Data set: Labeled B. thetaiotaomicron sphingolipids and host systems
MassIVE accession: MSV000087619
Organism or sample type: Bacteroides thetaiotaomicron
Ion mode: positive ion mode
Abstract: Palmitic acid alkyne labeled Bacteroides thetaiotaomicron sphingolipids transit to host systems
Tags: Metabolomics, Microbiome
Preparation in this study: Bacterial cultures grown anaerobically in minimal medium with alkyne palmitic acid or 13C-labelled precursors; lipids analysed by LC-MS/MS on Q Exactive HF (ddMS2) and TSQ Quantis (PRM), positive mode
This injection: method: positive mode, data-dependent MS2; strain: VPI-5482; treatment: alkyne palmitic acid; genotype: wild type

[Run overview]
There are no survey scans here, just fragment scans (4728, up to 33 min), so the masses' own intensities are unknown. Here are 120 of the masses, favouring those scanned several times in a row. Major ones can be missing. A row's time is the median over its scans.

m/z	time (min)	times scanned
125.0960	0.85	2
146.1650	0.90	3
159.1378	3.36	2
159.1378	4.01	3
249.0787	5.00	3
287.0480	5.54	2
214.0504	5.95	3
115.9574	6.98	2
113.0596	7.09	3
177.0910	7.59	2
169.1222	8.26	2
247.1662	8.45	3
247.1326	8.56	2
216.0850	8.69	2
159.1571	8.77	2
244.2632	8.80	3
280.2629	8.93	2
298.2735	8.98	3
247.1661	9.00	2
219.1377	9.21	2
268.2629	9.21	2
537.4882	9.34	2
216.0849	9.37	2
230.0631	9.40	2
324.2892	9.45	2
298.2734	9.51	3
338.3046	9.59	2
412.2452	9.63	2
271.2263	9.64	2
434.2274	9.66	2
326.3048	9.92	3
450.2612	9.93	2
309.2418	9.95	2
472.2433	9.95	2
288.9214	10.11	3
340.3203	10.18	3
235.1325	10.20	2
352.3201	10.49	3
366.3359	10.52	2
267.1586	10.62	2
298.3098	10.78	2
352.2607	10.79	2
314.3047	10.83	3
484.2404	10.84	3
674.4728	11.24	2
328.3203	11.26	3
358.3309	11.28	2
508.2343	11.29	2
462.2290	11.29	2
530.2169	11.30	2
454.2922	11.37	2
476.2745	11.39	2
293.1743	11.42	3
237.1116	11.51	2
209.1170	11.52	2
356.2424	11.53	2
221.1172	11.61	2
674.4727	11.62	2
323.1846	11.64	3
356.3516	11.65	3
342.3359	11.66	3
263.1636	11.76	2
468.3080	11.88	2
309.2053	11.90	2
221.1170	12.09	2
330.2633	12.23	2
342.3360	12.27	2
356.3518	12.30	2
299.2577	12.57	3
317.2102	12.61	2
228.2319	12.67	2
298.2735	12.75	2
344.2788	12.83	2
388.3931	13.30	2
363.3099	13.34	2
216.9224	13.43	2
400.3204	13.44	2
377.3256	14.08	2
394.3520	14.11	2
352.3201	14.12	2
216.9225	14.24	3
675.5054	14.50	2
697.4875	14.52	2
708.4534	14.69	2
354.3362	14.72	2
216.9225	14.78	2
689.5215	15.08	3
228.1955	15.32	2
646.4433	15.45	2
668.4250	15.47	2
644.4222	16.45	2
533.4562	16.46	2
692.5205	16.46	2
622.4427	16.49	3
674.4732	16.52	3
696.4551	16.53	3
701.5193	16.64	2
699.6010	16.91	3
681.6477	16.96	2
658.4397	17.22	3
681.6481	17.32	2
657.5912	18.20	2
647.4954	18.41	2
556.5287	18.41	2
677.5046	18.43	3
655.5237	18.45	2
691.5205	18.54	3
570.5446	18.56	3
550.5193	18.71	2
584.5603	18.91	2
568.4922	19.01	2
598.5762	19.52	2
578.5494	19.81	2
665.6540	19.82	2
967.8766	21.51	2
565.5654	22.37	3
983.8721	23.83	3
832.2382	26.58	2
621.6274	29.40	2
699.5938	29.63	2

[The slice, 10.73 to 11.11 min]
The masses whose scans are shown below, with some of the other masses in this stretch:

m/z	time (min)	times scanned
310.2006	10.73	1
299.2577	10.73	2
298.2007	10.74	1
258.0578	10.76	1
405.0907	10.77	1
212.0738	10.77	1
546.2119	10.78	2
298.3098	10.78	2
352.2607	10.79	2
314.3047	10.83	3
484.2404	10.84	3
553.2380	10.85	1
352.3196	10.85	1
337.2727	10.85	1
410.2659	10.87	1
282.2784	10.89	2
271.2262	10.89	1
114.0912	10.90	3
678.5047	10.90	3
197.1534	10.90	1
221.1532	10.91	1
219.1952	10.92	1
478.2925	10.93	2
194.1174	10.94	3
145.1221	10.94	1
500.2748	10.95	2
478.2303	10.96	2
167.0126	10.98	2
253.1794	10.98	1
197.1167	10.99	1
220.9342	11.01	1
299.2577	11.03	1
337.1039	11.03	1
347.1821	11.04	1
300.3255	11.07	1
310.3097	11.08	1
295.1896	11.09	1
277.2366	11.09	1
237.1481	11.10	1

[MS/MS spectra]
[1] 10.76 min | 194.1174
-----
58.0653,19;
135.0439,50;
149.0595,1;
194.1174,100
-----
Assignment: [M]+ of C11H16NO2; a weak lead is (4-carboxyphenyl)methyl-trimethylazanium, C[N+](C)(C)Cc1ccc(C(=O)O)cc1 or something close to it.
Candidates for C11H16NO2 [M]+, with the chance of each:
35% (4-carboxyphenyl)methyl-trimethylazanium, C[N+](C)(C)Cc1ccc(C(=O)O)cc1
6% (3-carboxyphenyl)methyl-trimethylazanium, C[N+](C)(C)Cc1cccc(C(=O)O)c1
59% other
Peak assignments:
58.0653: C3H8N+
135.0439: C8H7O2+ (loss of C3H9N)
194.1174: C11H16NO2+ precursor

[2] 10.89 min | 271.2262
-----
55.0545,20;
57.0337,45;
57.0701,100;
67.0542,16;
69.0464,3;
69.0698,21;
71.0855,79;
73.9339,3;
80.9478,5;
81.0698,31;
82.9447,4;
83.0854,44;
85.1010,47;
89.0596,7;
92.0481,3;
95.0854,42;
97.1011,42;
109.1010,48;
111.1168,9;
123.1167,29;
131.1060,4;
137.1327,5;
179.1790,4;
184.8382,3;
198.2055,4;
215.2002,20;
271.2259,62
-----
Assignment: The ion is C16H31O3+.
Peak assignments:
55.0545: C4H7+
57.0337: C3H5O+
57.0701: C4H9+
67.0542: C5H7+
69.0698: C5H9+
71.0855: C5H11+
81.0698: C6H9+
83.0854: C6H11+
85.1010: C6H13+
95.0854: C7H11+
97.1011: C7H13+
109.1010: C8H13+
111.1168: C8H15+
123.1167: C9H15+
131.1060: C7H15O2+
137.1327: C10H17+
215.2002: C13H27O2+ (loss of C3H4O)
271.2259: C16H31O3+ precursor

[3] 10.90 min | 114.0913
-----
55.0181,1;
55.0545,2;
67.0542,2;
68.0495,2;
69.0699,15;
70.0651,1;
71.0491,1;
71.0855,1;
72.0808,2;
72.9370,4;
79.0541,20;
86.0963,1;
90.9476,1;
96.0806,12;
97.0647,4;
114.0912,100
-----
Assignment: The ion is C6H12NO+.
Peak assignments:
55.0181: C3H3O+ (loss of C3H9N)
55.0545: C4H7+ (loss of C2H5NO)
67.0542: C5H7+ (loss of CH5NO)
68.0495: C4H6N+ (loss of C2H6O)
69.0699: C5H9+ (loss of CH3NO)
70.0651: C4H8N+ (loss of C2H4O)
71.0491: C4H7O+ (loss of C2H5N)
71.0855: C5H11+ (loss of HNCO)
72.0808: C4H10N+ (loss of C2H2O)
79.0541: C6H7+ (loss of H2O + NH3)
86.0963: C5H12N+ (loss of CO)
96.0806: C6H10N+ (loss of H2O)
97.0647: C6H9O+ (loss of NH3)
114.0912: C6H12NO+ precursor

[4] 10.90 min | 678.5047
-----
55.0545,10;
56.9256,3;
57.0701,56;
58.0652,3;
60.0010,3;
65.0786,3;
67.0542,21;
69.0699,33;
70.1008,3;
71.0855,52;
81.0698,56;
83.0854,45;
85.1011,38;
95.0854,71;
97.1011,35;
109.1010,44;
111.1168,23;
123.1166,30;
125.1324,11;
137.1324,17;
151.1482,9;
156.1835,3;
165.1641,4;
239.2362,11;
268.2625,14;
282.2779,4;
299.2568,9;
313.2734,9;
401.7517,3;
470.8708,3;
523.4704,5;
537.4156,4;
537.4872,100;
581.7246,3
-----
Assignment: [M+H]+ of PE 31:0, C36H72NO8P (rule-based lipid annotation).
Peak assignments:
55.0545: C4H7+
57.0701: C4H9+
67.0542: C5H7+
69.0699: C5H9+
71.0855: C5H11+
81.0698: C6H9+
83.0854: C6H11+
85.1011: C6H13+
95.0854: C7H11+
97.1011: C7H13+
109.1010: C8H13+
111.1168: C8H15+
123.1166: C9H15+
125.1324: C9H17+
137.1324: C10H17+
151.1482: C11H19+
165.1641: C12H21+
239.2362: C16H31O+
268.2625: C17H34NO+
299.2568: C18H35O3+
313.2734: C19H37O3+
523.4704: C33H63O4+
537.4872: C34H65O4+

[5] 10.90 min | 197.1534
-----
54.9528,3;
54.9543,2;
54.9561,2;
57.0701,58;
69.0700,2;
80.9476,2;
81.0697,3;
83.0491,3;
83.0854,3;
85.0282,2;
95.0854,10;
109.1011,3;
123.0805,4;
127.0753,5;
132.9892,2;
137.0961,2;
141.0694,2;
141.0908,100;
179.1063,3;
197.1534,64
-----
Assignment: C12H21O2+; most likely C12H20O2 as [M+H]+. No structure assigned.
Candidates for C12H20O2 [M+H]+, with the chance of each:
44% 2-tert-butyl-5,5-dimethylcyclohexane-1,3-dione, CC1(C)CC(=O)C(C(C)(C)C)C(=O)C1
6% 5,5-dimethyl-3-(2-methylpropoxy)cyclohex-2-en-1-one, CC(C)COC1=CC(=O)CC(C)(C)C1
50% other
Peak assignments:
57.0701: C4H9+
95.0854: C7H11+
127.0753: C7H11O2+ (loss of C5H10)
141.0908: C8H13O2+ (loss of C4H8)
197.1534: C12H21O2+ precursor

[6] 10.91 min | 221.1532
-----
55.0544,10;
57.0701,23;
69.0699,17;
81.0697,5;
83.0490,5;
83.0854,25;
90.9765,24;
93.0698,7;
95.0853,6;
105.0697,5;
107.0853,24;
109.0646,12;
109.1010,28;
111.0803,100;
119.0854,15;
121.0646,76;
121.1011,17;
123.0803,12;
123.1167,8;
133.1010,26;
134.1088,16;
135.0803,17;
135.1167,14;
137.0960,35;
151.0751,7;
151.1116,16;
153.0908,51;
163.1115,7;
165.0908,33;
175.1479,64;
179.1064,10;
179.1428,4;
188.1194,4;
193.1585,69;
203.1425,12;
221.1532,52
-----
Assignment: The ion is C14H21O2+.
Peak assignments:
55.0544: C4H7+
57.0701: C4H9+
69.0699: C5H9+
81.0697: C6H9+
83.0490: C5H7O+
83.0854: C6H11+
93.0698: C7H9+
95.0853: C7H11+
105.0697: C8H9+
107.0853: C8H11+
109.0646: C7H9O+
109.1010: C8H13+
111.0803: C7H11O+
119.0854: C9H11+
121.0646: C8H9O+
121.1011: C9H13+
123.0803: C8H11O+ (loss of C6H10O)
123.1167: C9H15+ (loss of C5H6O2)
133.1010: C10H13+ (loss of C4H8O2)
134.1088: C10H14+•
135.0803: C9H11O+ (loss of C5H10O)
135.1167: C10H15+ (loss of C4H6O2)
137.0960: C9H13O+ (loss of C5H8O)
151.0751: C9H11O2+ (loss of C5H10)
151.1116: C10H15O+ (loss of C4H6O)
153.0908: C9H13O2+ (loss of C5H8)
163.1115: C11H15O+ (loss of C3H6O)
165.0908: C10H13O2+ (loss of C4H8)
175.1479: C13H19+ (loss of CH2O2)
179.1064: C11H15O2+ (loss of C3H6)
193.1585: C13H21O+ (loss of CO)
203.1425: C14H19O+ (loss of H2O)
221.1532: C14H21O2+ precursor

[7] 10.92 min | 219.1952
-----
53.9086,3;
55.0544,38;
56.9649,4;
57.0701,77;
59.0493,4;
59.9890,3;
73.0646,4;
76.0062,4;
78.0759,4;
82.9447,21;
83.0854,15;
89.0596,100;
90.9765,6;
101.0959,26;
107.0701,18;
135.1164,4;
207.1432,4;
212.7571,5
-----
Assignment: [M+H]+ of C12H26O3; best candidate, uncertain: 1-[2-(2-butoxyethoxy)ethoxy]butane, CCCCOCCOCCOCCCC. Class: Organooxygen compounds.
Candidates for C12H26O3 [M+H]+, with the chance of each:
70% 1-[2-(2-butoxyethoxy)ethoxy]butane, CCCCOCCOCCOCCCC
30% other
Peak assignments:
55.0544: C4H7+
57.0701: C4H9+
59.0493: C3H7O+
73.0646: C4H9O+
83.0854: C6H11+
101.0959: C6H13O+
107.0701: C4H11O3+
135.1164: C10H15+

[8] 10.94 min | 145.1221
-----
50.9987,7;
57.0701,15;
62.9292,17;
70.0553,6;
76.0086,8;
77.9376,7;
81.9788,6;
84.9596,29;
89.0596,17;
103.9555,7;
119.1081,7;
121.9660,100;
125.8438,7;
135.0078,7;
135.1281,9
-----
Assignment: C8H17O2+; most likely C8H16O2 as [M+H]+. No structure assigned. Much of the strong signal is not assigned to this ion.

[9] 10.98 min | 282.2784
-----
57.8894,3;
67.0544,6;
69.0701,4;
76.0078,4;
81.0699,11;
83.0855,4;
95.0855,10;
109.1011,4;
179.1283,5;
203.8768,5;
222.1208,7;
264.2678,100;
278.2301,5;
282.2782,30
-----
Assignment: C18H36NO+; most likely C18H35NO as [M+H]+. No structure assigned.
Peak assignments:
67.0544: C5H7+
69.0701: C5H9+
81.0699: C6H9+
83.0855: C6H11+
95.0855: C7H11+
109.1011: C8H13+
264.2678: C18H34N+ (loss of H2O)
282.2782: C18H36NO+ precursor

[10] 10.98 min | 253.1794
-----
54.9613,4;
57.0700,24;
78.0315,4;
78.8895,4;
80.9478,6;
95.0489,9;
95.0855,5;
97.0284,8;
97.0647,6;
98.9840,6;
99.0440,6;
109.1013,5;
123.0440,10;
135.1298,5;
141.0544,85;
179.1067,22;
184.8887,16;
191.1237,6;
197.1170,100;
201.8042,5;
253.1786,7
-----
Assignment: C15H25O3+; most likely C15H24O3 as [M+H]+. No structure assigned.
Candidates for C15H24O3 [M+H]+, with the chance of each:
9% 5,7-ditert-butyl-8-oxabicyclo[3.2.1]octane-3,6-dione, CC(C)(C)C1C(=O)C2(C(C)(C)C)CC(=O)CC1O2
4% CC(C)(C)CC(=O)C=CC=CC(=O)OC(C)(C)C (in silico)
87% other
Peak assignments:
57.0700: C4H9+
95.0489: C6H7O+
95.0855: C7H11+
97.0284: C5H5O2+
97.0647: C6H9O+
99.0440: C5H7O2+
109.1013: C8H13+
123.0440: C7H7O2+
141.0544: C7H9O3+
179.1067: C11H15O2+ (loss of C4H10O)
197.1170: C11H17O3+ (loss of C4H8)
253.1786: C15H25O3+ precursor

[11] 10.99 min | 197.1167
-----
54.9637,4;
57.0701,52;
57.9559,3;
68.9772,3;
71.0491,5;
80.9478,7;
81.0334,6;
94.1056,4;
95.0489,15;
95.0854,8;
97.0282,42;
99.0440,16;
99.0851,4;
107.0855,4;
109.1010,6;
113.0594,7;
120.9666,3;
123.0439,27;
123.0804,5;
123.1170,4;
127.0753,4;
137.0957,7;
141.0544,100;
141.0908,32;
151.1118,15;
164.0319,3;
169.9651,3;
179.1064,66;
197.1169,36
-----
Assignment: The ion is C11H17O3+.
Peak assignments:
57.0701: C4H9+
71.0491: C4H7O+
81.0334: C5H5O+
95.0489: C6H7O+
95.0854: C7H11+
97.0282: C5H5O2+
99.0440: C5H7O2+ (loss of C6H10O)
109.1010: C8H13+ (loss of C3H4O3)
113.0594: C6H9O2+ (loss of C5H8O)
123.0439: C7H7O2+ (loss of C4H10O)
123.0804: C8H11O+ (loss of C3H6O2)
123.1170: C9H15+ (loss of C2H2O3)
137.0957: C9H13O+ (loss of C2H4O2)
141.0544: C7H9O3+ (loss of C4H8)
141.0908: C8H13O2+ (loss of C3H4O)
151.1118: C10H15O+ (loss of CH2O2)
179.1064: C11H15O2+ (loss of H2O)
197.1169: C11H17O3+ precursor

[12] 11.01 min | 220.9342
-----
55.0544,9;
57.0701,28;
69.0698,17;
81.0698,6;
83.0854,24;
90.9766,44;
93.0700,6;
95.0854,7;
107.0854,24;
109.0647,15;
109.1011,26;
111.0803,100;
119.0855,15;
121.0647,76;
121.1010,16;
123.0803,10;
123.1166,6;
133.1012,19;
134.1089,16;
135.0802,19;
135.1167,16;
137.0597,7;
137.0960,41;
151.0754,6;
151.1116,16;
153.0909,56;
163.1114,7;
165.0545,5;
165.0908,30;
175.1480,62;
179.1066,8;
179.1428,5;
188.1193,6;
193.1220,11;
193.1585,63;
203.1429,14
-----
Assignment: Formula: undetermined. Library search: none.

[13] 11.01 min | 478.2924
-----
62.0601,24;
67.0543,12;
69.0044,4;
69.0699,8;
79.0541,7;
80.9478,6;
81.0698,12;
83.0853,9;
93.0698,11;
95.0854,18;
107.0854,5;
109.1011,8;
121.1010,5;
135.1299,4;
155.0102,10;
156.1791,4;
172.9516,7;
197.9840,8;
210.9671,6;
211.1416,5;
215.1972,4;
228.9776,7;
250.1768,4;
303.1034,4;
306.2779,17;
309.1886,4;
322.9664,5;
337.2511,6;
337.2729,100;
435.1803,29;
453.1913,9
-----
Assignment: Level 3: LPE 18:2 | C23H44NO7P | [M+H]+.
Peak assignments:
62.0601: C2H8NO+
67.0543: C5H7+
69.0699: C5H9+
79.0541: C6H7+
81.0698: C6H9+
83.0853: C6H11+
93.0698: C7H9+
95.0854: C7H11+
107.0854: C8H11+
109.1011: C8H13+
121.1010: C9H13+
155.0102: C3H8O5P+
306.2779: C20H36NO+
337.2729: C21H37O3+

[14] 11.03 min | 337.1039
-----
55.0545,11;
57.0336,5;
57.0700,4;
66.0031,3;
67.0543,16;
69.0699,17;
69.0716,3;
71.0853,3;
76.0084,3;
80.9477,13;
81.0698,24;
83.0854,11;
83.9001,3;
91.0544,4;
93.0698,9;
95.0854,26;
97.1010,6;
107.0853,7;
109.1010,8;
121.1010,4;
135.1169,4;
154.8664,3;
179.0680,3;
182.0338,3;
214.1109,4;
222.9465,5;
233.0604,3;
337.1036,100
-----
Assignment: C18H18NaO5+; most likely C18H18O5 as [M+Na]+. No structure assigned.
Peak assignments:
55.0545: C4H7+
57.0336: C3H5O+
57.0700: C4H9+
67.0543: C5H7+
69.0699: C5H9+
71.0853: C5H11+
81.0698: C6H9+
83.0854: C6H11+
91.0544: C7H7+
93.0698: C7H9+
95.0854: C7H11+
97.1010: C7H13+
107.0853: C8H11+
109.1010: C8H13+
121.1010: C9H13+
135.1169: C10H15+
179.0680: C8H12NaO3+
182.0338: C10H7NaO2+•
337.1036: C18H18NaO5+ precursor

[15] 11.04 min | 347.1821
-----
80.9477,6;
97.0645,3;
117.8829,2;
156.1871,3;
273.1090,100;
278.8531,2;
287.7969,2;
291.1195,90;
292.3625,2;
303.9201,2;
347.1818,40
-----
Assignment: C18H28NaO5+; most likely C18H28O5 as [M+Na]+. No structure assigned.
Peak assignments:
273.1090: C14H18NaO4+ (loss of C4H10O)
291.1195: C14H20NaO5+ (loss of C4H8)
347.1818: C18H28NaO5+ precursor

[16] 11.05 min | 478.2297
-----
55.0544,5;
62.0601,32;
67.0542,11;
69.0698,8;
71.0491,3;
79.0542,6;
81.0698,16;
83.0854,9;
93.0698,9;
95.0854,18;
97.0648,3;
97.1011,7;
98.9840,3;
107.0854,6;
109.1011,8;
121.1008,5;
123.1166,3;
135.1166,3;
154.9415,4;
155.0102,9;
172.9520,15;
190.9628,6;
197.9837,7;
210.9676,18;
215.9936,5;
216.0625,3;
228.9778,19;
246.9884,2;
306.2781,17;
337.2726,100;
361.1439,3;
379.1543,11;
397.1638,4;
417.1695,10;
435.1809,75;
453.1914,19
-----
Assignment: Fragments with one fitting formula: 121.1008 C9H13+, 109.1011 C8H13+, 107.0854 C8H11+, 97.1011 C7H13+, 95.0854 C7H11+, 93.0698 C7H9+, 83.0854 C6H11+, 81.0698 C6H9+, 79.0542 C6H7+, 69.0698 C5H9+, 67.0542 C5H7+, 62.0601 C2H8NO+. Formula: undetermined. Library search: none.

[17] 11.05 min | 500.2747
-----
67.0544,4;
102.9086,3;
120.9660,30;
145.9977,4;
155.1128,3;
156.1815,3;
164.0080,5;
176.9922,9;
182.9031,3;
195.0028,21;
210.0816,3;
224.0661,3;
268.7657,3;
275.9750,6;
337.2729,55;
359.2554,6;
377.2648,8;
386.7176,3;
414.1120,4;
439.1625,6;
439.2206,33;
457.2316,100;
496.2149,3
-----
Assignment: Elutes with scan 13, and the two masses fit one molecule, C23H44NO7P, as [M+H]+ there and [M+Na]+ here. Tentatively the lipid LPE 18:2 (C23H44NO7P, [M+Na]+).
Peak assignments:
145.9977: C2H6NNaO3P+
164.0080: C2H8NNaO4P+
176.9922: C3H7NaO5P+
195.0028: C3H9NaO6P+
337.2729: C21H37O3+
359.2554: C21H36NaO3+
377.2648: C21H38NaO4+
439.2206: C21H37NaO6P+ (loss of C2H7NO)
457.2316: C21H39NaO7P+ (loss of C2H5N)

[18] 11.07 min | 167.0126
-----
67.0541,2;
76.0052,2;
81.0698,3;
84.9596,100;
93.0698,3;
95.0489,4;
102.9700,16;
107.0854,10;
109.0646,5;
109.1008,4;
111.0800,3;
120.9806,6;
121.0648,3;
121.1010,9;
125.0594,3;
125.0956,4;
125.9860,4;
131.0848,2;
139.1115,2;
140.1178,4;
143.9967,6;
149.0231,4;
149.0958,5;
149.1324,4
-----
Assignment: Probably not a sample metabolite as such: calcium adduct ion, CaC5H7N2O2+.

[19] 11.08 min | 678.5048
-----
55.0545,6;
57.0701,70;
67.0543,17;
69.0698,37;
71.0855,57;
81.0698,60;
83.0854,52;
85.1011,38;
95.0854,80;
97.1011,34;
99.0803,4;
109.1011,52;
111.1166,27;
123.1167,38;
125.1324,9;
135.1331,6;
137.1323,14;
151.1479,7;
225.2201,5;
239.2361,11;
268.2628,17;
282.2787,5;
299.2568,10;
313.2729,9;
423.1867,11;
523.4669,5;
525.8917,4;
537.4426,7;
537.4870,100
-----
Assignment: Lipid: PE 31:0 (C36H72NO8P, [M+H]+). Only the total of carbons and double bonds is known.
Peak assignments:
55.0545: C4H7+
57.0701: C4H9+
67.0543: C5H7+
69.0698: C5H9+
71.0855: C5H11+
81.0698: C6H9+
83.0854: C6H11+
85.1011: C6H13+
95.0854: C7H11+
97.1011: C7H13+
109.1011: C8H13+
111.1166: C8H15+
123.1167: C9H15+
125.1324: C9H17+
137.1323: C10H17+
151.1479: C11H19+
225.2201: C15H29O+
239.2361: C16H31O+
268.2628: C17H34NO+
282.2787: C18H36NO+
299.2568: C18H35O3+
313.2729: C19H37O3+
537.4426: C33H62O3P+
537.4870: C34H65O4+

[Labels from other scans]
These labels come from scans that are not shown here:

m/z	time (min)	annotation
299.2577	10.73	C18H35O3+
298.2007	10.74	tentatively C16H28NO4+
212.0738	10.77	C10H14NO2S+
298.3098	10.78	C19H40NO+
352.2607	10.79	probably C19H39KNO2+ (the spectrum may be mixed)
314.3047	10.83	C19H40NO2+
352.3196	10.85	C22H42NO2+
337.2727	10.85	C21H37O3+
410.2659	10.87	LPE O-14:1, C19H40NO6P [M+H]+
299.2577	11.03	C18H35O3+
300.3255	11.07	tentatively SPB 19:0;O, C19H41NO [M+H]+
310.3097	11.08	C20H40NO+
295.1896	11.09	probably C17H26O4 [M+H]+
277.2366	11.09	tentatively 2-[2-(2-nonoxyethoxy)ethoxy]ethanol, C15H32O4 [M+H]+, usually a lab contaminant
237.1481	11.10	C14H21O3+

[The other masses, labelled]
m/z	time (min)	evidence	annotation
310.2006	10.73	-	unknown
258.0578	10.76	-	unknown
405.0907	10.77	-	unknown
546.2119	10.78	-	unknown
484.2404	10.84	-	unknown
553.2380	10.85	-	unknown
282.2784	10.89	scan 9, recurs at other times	probably C18H35NO [M+H]+ (perhaps background, or a peak's tail)
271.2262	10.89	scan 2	C16H31O3+
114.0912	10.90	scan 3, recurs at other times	C6H12NO+ (perhaps background, or a peak's tail)
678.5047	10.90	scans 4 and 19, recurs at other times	PE 31:0, C36H72NO8P [M+H]+ (perhaps background, or a peak's tail)
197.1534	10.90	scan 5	probably C12H20O2 [M+H]+
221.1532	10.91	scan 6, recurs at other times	C14H21O2+ (perhaps background, or a peak's tail)
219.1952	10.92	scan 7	tentatively 1-[2-(2-butoxyethoxy)ethoxy]butane, C12H26O3 [M+H]+, usually a lab contaminant
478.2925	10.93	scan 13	LPE 18:2, C23H44NO7P [M+H]+
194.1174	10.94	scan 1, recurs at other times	tentatively (4-carboxyphenyl)methyl-trimethylazanium or an isomer, C11H16NO2 [M]+, usually a lab contaminant (perhaps background, or a peak's tail)
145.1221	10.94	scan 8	probably C8H16O2 [M+H]+ (the spectrum may be mixed)
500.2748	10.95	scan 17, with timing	probably [M+Na]+ of the molecule that gives 478.2925 (LPE 18:2)
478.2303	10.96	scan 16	unknown
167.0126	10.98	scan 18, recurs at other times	probably a calcium adduct ion (perhaps background, or a peak's tail)
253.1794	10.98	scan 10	probably C15H24O3 [M+H]+
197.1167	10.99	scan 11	C11H17O3+
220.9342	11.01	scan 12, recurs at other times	unknown (perhaps background, or a peak's tail)
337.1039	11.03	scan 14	probably C18H18O5 [M+Na]+
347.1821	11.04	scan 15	probably C18H28O5 [M+Na]+

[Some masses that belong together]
- At 10.93 min, 2 masses probably come from one molecule, LPE 18:2 (C23H44NO7P): 478.2925 [M+H]+ and 500.2748 [M+Na]+.